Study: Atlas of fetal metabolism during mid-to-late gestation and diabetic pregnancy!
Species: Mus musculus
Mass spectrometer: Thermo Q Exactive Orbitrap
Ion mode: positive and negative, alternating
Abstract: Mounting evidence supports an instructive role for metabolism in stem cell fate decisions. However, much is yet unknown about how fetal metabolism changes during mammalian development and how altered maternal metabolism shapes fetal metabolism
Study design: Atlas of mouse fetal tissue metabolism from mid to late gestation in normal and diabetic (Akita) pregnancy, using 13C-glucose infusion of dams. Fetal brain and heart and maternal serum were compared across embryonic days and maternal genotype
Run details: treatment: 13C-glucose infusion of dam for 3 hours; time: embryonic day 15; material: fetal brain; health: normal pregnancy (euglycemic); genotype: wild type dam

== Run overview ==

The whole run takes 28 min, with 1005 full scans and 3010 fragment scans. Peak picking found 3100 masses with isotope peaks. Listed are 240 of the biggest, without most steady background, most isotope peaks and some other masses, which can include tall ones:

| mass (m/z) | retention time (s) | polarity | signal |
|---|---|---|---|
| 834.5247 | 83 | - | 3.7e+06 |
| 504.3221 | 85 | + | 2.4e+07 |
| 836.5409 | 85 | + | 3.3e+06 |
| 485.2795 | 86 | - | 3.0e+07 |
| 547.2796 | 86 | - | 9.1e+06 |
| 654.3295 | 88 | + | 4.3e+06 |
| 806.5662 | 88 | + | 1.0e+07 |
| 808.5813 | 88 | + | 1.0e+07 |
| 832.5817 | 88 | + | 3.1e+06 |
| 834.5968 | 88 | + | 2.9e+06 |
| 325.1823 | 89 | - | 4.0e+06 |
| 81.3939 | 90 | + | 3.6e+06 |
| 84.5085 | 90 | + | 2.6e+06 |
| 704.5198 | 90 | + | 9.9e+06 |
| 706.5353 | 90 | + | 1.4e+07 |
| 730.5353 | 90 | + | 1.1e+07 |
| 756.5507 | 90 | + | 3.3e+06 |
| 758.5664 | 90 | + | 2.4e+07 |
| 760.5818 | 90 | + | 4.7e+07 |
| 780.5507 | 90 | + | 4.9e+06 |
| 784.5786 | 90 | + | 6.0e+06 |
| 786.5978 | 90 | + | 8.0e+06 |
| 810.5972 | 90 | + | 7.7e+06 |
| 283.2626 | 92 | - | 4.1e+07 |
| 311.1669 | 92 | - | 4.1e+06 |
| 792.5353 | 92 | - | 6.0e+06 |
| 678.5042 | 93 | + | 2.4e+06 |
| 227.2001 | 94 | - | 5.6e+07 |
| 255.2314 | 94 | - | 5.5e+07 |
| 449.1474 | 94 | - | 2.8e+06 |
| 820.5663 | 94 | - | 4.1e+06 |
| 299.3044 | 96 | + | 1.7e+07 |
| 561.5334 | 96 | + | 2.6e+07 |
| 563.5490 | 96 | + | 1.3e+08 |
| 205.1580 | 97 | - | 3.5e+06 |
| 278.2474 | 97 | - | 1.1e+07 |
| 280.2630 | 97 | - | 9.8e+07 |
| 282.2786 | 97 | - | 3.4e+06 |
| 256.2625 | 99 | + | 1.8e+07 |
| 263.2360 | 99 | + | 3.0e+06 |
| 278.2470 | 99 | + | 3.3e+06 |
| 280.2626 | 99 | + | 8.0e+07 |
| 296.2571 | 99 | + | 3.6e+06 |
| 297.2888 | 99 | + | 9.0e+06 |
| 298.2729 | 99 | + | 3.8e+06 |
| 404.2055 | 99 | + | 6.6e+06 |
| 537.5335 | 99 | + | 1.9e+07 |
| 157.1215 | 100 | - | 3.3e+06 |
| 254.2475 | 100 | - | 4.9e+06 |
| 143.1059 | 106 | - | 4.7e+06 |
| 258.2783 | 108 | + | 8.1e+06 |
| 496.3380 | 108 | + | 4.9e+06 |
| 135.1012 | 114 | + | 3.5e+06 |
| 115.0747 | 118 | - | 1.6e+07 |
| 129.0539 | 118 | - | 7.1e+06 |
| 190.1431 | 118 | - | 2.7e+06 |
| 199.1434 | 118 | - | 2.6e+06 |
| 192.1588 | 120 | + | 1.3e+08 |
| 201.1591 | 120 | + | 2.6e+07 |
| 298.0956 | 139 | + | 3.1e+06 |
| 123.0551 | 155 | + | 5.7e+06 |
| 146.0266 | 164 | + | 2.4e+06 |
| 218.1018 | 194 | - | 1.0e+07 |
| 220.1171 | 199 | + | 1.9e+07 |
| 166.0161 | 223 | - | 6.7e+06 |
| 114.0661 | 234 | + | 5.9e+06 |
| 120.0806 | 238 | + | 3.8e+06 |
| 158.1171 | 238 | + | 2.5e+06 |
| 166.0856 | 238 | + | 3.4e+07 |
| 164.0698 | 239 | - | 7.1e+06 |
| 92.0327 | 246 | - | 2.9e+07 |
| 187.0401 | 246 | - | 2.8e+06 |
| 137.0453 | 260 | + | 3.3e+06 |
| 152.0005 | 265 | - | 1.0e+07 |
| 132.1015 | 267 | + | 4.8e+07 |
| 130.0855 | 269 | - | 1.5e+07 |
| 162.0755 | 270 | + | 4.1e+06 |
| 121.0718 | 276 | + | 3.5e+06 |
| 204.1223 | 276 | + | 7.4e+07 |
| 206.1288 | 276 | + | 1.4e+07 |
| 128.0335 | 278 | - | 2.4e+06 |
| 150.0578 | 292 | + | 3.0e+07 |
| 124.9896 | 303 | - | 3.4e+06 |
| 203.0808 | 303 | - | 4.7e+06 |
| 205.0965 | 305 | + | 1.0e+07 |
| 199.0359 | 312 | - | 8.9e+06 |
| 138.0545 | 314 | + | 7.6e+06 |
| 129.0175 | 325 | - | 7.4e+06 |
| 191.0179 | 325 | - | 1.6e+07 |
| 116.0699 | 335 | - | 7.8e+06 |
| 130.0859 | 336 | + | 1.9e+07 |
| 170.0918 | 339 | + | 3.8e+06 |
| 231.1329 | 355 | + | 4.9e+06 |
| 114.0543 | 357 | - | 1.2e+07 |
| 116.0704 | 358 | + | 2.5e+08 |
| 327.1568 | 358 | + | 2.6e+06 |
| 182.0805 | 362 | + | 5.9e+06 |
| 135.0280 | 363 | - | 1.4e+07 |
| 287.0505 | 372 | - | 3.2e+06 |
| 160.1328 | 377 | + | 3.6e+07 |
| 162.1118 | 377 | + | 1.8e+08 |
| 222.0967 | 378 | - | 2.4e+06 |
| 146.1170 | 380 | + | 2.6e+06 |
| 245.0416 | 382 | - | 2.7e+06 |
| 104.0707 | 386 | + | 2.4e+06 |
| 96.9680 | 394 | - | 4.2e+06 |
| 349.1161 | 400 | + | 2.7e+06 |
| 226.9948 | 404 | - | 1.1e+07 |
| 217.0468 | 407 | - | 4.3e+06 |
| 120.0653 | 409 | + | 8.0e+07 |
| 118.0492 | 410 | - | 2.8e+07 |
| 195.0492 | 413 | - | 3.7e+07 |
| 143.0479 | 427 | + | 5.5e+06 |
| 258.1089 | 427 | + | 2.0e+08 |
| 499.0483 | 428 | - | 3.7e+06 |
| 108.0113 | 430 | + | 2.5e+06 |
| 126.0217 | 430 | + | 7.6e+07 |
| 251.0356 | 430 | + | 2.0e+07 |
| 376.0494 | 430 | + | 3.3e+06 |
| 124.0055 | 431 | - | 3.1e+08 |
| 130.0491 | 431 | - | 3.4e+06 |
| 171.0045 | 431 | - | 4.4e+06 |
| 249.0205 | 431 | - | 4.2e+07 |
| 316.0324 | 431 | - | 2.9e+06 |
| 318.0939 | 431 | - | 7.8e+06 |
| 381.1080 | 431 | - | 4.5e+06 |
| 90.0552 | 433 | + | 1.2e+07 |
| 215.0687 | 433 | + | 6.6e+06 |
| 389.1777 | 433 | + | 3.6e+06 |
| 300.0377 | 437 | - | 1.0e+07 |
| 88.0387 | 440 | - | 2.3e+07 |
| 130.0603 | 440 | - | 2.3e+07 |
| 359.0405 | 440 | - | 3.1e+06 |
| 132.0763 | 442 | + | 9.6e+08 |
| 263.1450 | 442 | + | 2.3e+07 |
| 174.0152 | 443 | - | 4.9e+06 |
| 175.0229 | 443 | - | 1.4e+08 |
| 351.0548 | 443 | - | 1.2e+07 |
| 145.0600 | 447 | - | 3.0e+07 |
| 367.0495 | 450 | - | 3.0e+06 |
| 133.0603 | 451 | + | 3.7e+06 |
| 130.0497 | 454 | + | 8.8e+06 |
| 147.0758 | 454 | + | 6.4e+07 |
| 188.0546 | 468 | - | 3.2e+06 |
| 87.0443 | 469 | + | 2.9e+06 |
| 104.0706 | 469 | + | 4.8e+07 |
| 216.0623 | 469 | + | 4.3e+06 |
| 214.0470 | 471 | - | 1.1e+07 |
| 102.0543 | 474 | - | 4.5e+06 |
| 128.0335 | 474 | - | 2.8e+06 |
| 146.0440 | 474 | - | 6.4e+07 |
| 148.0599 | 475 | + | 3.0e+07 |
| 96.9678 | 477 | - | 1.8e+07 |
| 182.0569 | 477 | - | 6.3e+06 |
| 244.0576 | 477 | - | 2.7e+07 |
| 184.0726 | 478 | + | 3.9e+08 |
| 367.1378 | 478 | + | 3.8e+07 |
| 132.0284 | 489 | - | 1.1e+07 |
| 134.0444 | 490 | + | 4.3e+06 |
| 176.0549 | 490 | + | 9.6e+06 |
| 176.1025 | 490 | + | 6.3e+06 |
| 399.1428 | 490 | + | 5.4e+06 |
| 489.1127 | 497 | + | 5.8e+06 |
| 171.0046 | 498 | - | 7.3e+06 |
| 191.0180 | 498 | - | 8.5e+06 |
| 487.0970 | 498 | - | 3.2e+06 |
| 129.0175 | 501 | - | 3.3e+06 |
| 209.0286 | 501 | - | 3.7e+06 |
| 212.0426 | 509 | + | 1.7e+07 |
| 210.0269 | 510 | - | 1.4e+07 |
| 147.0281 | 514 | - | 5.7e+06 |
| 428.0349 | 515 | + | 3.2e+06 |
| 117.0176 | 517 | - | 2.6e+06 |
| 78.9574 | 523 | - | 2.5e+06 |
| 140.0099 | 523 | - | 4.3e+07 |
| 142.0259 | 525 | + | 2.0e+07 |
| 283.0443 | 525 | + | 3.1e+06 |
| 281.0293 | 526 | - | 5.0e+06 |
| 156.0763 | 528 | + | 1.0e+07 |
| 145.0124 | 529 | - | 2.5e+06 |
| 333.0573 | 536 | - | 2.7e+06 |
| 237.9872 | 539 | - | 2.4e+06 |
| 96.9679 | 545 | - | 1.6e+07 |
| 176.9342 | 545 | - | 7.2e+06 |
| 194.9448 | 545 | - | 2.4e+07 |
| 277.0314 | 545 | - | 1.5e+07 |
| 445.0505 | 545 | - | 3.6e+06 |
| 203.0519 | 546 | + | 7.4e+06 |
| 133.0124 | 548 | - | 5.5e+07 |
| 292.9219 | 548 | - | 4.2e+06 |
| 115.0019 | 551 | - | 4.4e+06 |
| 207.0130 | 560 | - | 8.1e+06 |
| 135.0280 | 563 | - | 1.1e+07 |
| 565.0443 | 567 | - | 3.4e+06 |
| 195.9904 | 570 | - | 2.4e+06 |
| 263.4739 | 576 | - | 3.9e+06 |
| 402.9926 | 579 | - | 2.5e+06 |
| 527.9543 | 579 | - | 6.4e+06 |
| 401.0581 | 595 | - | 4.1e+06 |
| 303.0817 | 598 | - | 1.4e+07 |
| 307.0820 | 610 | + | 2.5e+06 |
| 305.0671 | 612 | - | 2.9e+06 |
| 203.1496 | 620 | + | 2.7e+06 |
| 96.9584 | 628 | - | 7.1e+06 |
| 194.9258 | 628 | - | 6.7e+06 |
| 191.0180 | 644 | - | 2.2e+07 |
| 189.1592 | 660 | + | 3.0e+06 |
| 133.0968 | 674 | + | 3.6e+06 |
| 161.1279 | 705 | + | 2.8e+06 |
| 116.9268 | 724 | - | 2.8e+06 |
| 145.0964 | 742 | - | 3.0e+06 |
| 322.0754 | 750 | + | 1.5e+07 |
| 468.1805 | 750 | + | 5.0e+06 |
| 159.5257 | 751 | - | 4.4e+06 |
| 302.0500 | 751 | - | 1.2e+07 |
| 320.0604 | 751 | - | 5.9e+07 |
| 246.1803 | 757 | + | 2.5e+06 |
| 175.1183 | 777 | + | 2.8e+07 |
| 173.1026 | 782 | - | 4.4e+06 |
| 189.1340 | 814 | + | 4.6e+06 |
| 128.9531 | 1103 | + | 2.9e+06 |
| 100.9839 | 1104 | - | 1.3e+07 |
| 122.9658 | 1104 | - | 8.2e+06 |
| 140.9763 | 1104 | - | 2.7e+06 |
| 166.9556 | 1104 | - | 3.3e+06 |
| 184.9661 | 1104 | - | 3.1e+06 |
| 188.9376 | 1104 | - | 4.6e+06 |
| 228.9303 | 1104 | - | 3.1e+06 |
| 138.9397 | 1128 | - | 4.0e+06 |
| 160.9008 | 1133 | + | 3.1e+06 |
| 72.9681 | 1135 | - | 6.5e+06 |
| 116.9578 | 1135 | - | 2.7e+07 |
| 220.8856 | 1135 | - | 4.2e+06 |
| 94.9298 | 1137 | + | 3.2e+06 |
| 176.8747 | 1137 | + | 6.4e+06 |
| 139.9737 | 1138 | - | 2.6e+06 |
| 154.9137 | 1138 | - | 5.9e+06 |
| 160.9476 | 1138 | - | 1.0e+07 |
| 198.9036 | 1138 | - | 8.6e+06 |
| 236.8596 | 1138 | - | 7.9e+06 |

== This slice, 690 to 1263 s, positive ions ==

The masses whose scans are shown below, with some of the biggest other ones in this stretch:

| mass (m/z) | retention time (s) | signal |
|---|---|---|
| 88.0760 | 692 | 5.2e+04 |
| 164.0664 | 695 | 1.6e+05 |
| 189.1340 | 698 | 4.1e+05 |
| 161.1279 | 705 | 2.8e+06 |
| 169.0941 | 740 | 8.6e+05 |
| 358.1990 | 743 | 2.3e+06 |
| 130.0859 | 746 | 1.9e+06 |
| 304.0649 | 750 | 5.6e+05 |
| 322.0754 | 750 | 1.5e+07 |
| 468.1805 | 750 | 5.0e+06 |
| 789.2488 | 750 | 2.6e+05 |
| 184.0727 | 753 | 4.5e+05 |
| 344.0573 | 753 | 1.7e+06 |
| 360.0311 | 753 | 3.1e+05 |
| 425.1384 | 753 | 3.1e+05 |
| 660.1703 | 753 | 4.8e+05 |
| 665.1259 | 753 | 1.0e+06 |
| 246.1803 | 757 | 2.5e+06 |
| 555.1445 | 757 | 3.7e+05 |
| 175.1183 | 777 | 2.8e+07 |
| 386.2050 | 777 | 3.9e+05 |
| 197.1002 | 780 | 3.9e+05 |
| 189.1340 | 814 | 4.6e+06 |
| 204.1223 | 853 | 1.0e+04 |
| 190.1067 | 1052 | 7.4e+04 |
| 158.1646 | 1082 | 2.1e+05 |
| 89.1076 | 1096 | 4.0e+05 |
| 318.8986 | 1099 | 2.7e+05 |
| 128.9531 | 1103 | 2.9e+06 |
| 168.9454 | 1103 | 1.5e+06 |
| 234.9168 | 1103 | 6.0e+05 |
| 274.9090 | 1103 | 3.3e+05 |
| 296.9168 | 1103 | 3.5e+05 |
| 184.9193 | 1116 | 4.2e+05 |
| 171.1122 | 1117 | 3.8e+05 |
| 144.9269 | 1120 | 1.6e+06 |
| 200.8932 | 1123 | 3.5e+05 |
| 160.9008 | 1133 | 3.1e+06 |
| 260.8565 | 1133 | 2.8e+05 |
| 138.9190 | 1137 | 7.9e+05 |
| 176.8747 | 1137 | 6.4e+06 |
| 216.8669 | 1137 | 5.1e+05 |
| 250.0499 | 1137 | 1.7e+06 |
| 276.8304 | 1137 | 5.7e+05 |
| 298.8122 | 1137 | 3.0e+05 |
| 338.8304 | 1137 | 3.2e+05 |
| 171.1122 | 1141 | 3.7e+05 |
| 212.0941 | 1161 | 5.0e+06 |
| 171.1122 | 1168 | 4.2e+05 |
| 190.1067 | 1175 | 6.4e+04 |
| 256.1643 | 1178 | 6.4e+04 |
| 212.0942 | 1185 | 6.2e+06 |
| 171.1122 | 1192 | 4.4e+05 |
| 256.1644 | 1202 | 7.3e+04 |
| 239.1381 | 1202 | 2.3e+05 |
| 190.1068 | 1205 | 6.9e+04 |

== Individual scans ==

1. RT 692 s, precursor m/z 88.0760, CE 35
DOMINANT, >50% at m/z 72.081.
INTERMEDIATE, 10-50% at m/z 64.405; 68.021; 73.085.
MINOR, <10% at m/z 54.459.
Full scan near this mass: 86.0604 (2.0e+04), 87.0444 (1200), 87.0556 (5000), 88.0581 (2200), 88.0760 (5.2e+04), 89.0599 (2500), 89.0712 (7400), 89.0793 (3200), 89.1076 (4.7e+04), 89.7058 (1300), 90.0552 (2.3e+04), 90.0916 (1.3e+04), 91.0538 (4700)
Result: The ion is C4H10NO+. A better scan would help confirm this.

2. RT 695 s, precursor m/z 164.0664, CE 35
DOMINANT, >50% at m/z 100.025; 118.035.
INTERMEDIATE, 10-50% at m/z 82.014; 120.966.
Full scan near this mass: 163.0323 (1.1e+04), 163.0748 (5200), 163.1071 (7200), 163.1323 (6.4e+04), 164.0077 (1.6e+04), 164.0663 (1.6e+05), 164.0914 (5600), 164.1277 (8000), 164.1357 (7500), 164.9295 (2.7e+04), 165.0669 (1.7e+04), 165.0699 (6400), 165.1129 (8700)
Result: Reads as magnesium adduct ion (MgC6H10N3O+). A better scan would help confirm this. Estimated probability 0.88.

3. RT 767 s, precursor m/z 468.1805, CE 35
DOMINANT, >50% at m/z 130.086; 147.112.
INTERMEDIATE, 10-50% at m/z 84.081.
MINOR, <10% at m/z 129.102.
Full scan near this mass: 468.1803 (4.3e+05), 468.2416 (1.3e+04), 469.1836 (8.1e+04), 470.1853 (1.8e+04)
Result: Ranked ion formulas (unconfirmed): C17H30N3O12+ 0.64. If right, neutral C17H29N3O12, [M+H]+. Assuming C17H30N3O12+: fragments: 147.112 C6H15N2O2+, 130.086 C6H12NO2+, 129.102 C6H13N2O+, 84.081 C5H10N+. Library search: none.

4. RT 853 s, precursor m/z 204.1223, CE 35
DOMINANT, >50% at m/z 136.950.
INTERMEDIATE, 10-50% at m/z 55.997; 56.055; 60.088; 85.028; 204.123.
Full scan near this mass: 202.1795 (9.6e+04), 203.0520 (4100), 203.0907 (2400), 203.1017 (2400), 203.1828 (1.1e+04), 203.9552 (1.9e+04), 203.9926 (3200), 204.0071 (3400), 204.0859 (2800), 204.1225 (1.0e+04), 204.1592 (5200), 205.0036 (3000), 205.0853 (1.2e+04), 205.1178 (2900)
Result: Best ion formula, uncertain: C9H18NO4+. Much of the strong signal is not assigned to this ion. The spectrum may be mixed.

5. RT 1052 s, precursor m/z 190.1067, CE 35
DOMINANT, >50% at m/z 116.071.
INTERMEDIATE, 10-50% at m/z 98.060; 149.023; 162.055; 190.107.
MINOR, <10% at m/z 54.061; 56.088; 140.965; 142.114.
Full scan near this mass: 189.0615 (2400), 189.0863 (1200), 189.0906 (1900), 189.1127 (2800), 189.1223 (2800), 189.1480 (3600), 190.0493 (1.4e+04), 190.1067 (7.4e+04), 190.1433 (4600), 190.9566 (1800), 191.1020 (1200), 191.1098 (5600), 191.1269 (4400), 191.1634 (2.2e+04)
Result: The ion is C8H16NO4+. Estimated probability 0.98. Class: Carboxylic acids and derivatives. A better scan would help confirm this.
Fragment ions:
98.060 C5H8NO+
116.071 C5H10NO2+
190.107 C8H16NO4+ (precursor)

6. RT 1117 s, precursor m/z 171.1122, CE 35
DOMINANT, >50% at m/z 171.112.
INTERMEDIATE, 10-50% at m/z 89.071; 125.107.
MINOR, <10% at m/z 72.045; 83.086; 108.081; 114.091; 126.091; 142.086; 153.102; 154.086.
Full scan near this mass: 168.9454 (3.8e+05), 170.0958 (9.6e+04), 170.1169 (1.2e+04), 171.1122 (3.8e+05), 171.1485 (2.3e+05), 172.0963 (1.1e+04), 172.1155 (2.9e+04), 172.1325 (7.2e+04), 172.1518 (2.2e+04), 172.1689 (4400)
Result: The ion is C8H15N2O2+. Estimated probability 0.99.
Chance of each structure for C8H14N2O2 [M+H]+:
1,5-diazecane-2,6-dione, O=C1CCCCNC(=O)CCN1 (0.10)
none of these (0.90)
Fragment ions:
72.045 C3H6NO+
83.086 C6H11+
89.071 C3H9N2O+
108.081 C7H10N+
114.091 C6H12NO+
125.107 C7H13N2+
126.091 C7H12NO+
142.086 C7H12NO2+
153.102 C8H13N2O+
154.086 C8H12NO2+
171.112 C8H15N2O2+ (precursor)

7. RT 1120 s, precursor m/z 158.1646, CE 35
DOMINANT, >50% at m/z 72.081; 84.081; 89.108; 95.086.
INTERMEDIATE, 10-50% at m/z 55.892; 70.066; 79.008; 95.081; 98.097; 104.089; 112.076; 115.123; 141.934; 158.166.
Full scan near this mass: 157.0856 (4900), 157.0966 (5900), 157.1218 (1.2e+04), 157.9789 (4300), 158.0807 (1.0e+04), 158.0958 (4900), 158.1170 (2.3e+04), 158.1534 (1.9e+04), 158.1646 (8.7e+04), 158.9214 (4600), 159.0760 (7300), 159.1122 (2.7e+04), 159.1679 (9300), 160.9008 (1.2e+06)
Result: C8H20N3+; most likely C8H19N3 as [M+H]+. No structure assigned. Estimated probability 0.93. Class: Organonitrogen compounds.
Chance of each structure for C8H19N3 [M+H]+:
NCC=CCNCCCCN (in silico) (0.15)
CNCCCNCC=CCN (in silico) (0.03)
none of these (0.82)
Fragment ions:
70.066 C4H8N+
72.081 C4H10N+
84.081 C5H10N+
89.108 C4H13N2+
98.097 C6H12N+
115.123 C6H15N2+
158.166 C8H20N3+ (precursor)

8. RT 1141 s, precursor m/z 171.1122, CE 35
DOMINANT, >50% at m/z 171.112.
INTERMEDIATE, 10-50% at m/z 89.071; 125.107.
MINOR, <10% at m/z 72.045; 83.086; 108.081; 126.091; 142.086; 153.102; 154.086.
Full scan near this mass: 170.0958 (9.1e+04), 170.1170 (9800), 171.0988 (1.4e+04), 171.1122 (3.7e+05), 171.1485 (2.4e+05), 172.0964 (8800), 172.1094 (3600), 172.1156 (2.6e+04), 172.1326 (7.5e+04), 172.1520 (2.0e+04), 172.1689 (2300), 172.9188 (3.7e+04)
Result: The ion is C8H15N2O2+. Estimated probability 0.99.
Chance of each structure for C8H14N2O2 [M+H]+:
1,5-diazecane-2,6-dione, O=C1CCCCNC(=O)CCN1 (0.10)
none of these (0.90)
Fragment ions:
72.045 C3H6NO+
83.086 C6H11+
89.071 C3H9N2O+
108.081 C7H10N+
125.107 C7H13N2+
126.091 C7H12NO+
142.086 C7H12NO2+
153.102 C8H13N2O+
154.086 C8H12NO2+
171.112 C8H15N2O2+ (precursor)

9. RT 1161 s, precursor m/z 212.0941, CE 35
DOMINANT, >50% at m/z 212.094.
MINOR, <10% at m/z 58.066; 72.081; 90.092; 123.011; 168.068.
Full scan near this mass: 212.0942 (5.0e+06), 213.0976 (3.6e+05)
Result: The ion is C7H18NO4S+. Estimated probability 1.00. Class: Organic sulfonic acids and derivatives.
Fragment ions:
58.066 C3H8N+
72.081 C4H10N+
90.092 C4H12NO+
123.011 C3H7O3S+
168.068 C5H14NO3S+
212.094 C7H18NO4S+ (precursor)

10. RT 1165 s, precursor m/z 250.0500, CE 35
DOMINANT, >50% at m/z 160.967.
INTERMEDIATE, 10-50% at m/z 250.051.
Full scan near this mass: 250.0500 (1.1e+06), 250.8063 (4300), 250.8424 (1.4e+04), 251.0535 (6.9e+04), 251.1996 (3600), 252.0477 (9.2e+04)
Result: The ion is C7H17KNO4S+. Another ion of the same compound would help confirm this. Estimated probability 0.98.
Fragment ions:
160.967 C3H6KO3S+
250.051 C7H17KNO4S+ (precursor)

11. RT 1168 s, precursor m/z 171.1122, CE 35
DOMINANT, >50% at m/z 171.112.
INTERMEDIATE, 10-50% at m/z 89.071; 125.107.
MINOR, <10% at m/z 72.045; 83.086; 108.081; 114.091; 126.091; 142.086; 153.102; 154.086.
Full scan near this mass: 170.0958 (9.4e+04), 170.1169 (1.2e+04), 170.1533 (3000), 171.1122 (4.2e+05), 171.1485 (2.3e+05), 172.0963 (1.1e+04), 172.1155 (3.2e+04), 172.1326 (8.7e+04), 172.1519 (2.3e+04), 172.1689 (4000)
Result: The ion is C8H15N2O2+. Estimated probability 0.99.
Chance of each structure for C8H14N2O2 [M+H]+:
1,5-diazecane-2,6-dione, O=C1CCCCNC(=O)CCN1 (0.10)
none of these (0.90)
Fragment ions:
72.045 C3H6NO+
83.086 C6H11+
89.071 C3H9N2O+
108.081 C7H10N+
114.091 C6H12NO+
125.107 C7H13N2+
126.091 C7H12NO+
142.086 C7H12NO2+
153.102 C8H13N2O+
154.086 C8H12NO2+
171.112 C8H15N2O2+ (precursor)

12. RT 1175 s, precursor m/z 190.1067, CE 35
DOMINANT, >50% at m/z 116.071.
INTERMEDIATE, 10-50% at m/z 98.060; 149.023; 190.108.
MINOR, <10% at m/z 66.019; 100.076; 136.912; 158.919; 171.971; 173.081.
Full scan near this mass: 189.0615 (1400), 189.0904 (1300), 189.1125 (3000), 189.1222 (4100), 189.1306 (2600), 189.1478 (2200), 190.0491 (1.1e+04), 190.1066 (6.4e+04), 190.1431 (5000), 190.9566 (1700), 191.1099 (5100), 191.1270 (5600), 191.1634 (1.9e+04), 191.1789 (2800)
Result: The ion is C8H16NO4+. Estimated probability 1.00. Class: Carboxylic acids and derivatives.
Fragment ions:
98.060 C5H8NO+
100.076 C5H10NO+
116.071 C5H10NO2+
173.081 C8H13O4+
190.108 C8H16NO4+ (precursor)

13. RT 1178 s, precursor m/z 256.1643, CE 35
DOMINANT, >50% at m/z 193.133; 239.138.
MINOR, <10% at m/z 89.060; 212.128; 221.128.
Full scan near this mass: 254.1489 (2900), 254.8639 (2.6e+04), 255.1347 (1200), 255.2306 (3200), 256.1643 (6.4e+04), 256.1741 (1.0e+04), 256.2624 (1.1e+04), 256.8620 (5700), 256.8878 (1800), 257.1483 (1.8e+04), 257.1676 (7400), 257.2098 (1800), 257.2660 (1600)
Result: C12H22N3O3+; most likely C12H18N2O3 as [M+NH4]+. No structure assigned. Estimated probability 0.94.
Fragment ions:
193.133 C11H17N2O+
212.128 C11H18NO3+
221.128 C12H17N2O2+
239.138 C12H19N2O3+

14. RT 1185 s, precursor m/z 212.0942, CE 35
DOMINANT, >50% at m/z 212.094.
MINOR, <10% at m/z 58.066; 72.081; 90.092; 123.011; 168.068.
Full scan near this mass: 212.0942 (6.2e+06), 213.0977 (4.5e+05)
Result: The ion is C7H18NO4S+. Estimated probability 1.00. Class: Organic sulfonic acids and derivatives.
Fragment ions:
58.066 C3H8N+
72.081 C4H10N+
90.092 C4H12NO+
123.011 C3H7O3S+
168.068 C5H14NO3S+
212.094 C7H18NO4S+ (precursor)

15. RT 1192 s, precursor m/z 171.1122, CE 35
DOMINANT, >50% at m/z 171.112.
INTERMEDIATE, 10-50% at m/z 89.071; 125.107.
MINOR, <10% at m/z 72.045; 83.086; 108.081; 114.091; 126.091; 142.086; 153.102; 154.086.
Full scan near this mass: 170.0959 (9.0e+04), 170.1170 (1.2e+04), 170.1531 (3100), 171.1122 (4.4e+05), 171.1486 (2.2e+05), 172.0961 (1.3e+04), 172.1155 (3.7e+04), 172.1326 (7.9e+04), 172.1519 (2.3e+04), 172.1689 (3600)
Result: The ion is C8H15N2O2+. Estimated probability 0.99.
Chance of each structure for C8H14N2O2 [M+H]+:
1,5-diazecane-2,6-dione, O=C1CCCCNC(=O)CCN1 (0.10)
none of these (0.90)
Fragment ions:
72.045 C3H6NO+
83.086 C6H11+
89.071 C3H9N2O+
108.081 C7H10N+
114.091 C6H12NO+
125.107 C7H13N2+
126.091 C7H12NO+
142.086 C7H12NO2+
153.102 C8H13N2O+
154.086 C8H12NO2+
171.112 C8H15N2O2+ (precursor)

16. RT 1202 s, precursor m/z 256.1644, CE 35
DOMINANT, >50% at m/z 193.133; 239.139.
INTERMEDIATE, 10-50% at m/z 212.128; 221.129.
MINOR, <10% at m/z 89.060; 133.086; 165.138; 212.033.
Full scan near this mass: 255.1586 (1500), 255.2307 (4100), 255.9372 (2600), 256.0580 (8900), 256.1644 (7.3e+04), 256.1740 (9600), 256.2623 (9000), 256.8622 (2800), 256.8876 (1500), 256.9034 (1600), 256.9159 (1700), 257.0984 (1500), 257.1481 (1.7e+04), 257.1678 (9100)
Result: C12H22N3O3+; most likely C12H18N2O3 as [M+NH4]+. No structure assigned. Estimated probability 0.94.
Fragment ions:
165.138 C10H17N2+
193.133 C11H17N2O+
212.128 C11H18NO3+
221.129 C12H17N2O2+
239.139 C12H19N2O3+

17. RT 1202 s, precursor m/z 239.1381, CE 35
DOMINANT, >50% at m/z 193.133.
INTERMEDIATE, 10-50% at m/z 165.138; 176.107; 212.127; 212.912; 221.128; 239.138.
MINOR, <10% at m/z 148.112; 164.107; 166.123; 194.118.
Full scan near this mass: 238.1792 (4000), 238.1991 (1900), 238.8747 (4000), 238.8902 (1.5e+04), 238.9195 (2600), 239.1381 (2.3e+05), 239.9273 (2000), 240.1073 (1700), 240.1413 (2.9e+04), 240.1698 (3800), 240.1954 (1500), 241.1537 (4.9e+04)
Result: The ion is C12H19N2O3+. Estimated probability 0.98. Class: Carboxylic acids and derivatives.
Fragment ions:
148.112 C10H14N+
164.107 C10H14NO+
165.138 C10H17N2+
166.123 C10H16NO+
176.107 C11H14NO+
193.133 C11H17N2O+
194.118 C11H16NO2+
212.127 C11H18NO3+
221.128 C12H17N2O2+
239.138 C12H19N2O3+ (precursor)

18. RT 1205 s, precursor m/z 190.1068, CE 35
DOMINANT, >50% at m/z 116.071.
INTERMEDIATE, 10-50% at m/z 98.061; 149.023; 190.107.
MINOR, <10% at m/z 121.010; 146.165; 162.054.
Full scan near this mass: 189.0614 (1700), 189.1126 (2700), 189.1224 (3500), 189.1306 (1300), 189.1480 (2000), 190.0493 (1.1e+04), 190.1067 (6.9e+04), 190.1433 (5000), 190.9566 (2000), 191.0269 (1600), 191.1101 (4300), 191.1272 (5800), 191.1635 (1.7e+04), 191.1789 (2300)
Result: The ion is C8H16NO4+. Estimated probability 1.00. Class: Carboxylic acids and derivatives.
Fragment ions:
98.061 C5H8NO+
116.071 C5H10NO2+
190.107 C8H16NO4+ (precursor)

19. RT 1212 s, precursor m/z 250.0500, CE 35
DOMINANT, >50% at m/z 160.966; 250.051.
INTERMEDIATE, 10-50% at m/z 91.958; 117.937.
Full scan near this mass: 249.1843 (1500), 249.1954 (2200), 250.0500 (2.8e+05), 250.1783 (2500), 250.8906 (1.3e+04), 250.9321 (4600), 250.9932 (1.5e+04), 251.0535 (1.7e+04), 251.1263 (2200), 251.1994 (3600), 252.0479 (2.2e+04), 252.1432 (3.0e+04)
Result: The ion is C7H17KNO4S+. Another ion of the same compound would help confirm this. Estimated probability 0.92.
Fragment ions:
160.966 C3H6KO3S+
250.051 C7H17KNO4S+ (precursor)

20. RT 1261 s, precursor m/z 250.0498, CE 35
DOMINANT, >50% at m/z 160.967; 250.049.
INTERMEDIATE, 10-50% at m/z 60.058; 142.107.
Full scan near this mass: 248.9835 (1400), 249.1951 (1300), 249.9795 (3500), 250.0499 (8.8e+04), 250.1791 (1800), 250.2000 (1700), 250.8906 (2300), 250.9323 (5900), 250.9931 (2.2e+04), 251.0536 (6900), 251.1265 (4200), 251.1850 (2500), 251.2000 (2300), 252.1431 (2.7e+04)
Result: The ion is C7H17KNO4S+. Another ion of the same compound would help confirm this. Estimated probability 0.95.
Fragment ions:
160.967 C3H6KO3S+
250.049 C7H17KNO4S+ (precursor)

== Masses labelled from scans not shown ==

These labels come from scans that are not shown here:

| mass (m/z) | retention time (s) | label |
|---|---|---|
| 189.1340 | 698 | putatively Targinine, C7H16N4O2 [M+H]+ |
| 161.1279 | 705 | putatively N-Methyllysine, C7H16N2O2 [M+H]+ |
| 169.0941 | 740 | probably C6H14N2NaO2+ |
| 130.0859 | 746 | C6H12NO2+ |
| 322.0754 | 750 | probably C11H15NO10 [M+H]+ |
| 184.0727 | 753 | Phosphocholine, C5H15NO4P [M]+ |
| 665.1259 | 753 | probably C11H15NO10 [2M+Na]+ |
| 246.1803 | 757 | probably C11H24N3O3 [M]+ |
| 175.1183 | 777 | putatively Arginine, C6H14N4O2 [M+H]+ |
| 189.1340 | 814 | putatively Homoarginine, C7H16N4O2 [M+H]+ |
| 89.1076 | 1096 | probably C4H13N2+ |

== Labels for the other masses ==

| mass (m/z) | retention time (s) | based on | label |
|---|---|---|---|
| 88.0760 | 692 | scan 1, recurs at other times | probably C4H10NO+ (perhaps background, or a peak's tail) |
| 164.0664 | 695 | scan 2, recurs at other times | probably a magnesium adduct ion (perhaps background, or a peak's tail) |
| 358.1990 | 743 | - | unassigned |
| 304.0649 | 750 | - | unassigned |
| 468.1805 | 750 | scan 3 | unassigned |
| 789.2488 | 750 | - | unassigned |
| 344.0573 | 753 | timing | probably [M+Na]+ of the molecule that gives 322.0754 (C11H15NO10) |
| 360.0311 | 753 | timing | probably [M+K]+ of the molecule that gives 322.0754 (C11H15NO10) |
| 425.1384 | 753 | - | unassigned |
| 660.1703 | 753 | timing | probably [2M+NH4]+ of the molecule that gives 322.0754 (C11H15NO10) |
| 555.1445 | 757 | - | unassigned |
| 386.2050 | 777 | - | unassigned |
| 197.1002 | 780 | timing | probably [M+Na]+ of the molecule that gives 175.1183 (putatively Arginine) |
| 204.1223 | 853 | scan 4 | tentatively C9H18NO4+ (the spectrum may be mixed) |
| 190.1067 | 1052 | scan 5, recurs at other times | probably C8H16NO4+ (perhaps background, or a peak's tail) |
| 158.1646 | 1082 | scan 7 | probably C8H19N3 [M+H]+ |
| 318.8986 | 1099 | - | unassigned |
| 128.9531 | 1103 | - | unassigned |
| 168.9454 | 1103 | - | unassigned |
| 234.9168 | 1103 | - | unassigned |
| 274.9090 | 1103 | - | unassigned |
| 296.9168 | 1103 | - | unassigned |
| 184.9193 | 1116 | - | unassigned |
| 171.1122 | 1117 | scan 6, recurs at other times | C8H15N2O2+ (perhaps background, or a peak's tail) |
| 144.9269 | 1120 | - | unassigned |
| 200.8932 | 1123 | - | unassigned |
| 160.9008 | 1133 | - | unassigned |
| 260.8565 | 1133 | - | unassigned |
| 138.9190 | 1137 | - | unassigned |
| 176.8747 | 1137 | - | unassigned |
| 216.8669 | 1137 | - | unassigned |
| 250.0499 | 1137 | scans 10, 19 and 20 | probably C7H17KNO4S+ |
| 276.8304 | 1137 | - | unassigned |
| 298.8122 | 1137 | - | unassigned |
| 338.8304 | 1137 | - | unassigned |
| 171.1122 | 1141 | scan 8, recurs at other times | C8H15N2O2+ (perhaps background, or a peak's tail) |
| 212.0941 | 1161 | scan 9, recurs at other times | C7H18NO4S+ (perhaps background, or a peak's tail) |
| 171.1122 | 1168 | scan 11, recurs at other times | C8H15N2O2+ (perhaps background, or a peak's tail) |
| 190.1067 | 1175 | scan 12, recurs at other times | C8H16NO4+ (perhaps background, or a peak's tail) |
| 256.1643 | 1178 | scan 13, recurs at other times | probably C12H18N2O3 [M+NH4]+ (perhaps background, or a peak's tail) |
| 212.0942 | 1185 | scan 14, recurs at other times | C7H18NO4S+ (perhaps background, or a peak's tail) |
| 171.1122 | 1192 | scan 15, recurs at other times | C8H15N2O2+ (perhaps background, or a peak's tail) |
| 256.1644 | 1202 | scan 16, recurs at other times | probably C12H18N2O3 [M+NH4]+ (perhaps background, or a peak's tail) |
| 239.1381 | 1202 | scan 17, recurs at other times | C12H19N2O3+ (perhaps background, or a peak's tail) |
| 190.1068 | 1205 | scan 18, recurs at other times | C8H16NO4+ (perhaps background, or a peak's tail) |

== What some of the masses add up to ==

- At 750 s, 4 masses probably come from one molecule, C11H15NO10: 322.0754 [M+H]+, 344.0573 [M+Na]+, 360.0311 [M+K]+ and 660.1703 [2M+NH4]+.
- At 777 s, 2 masses probably come from one molecule, putatively Arginine (C6H14N4O2): 175.1183 [M+H]+ and 197.1002 [M+Na]+.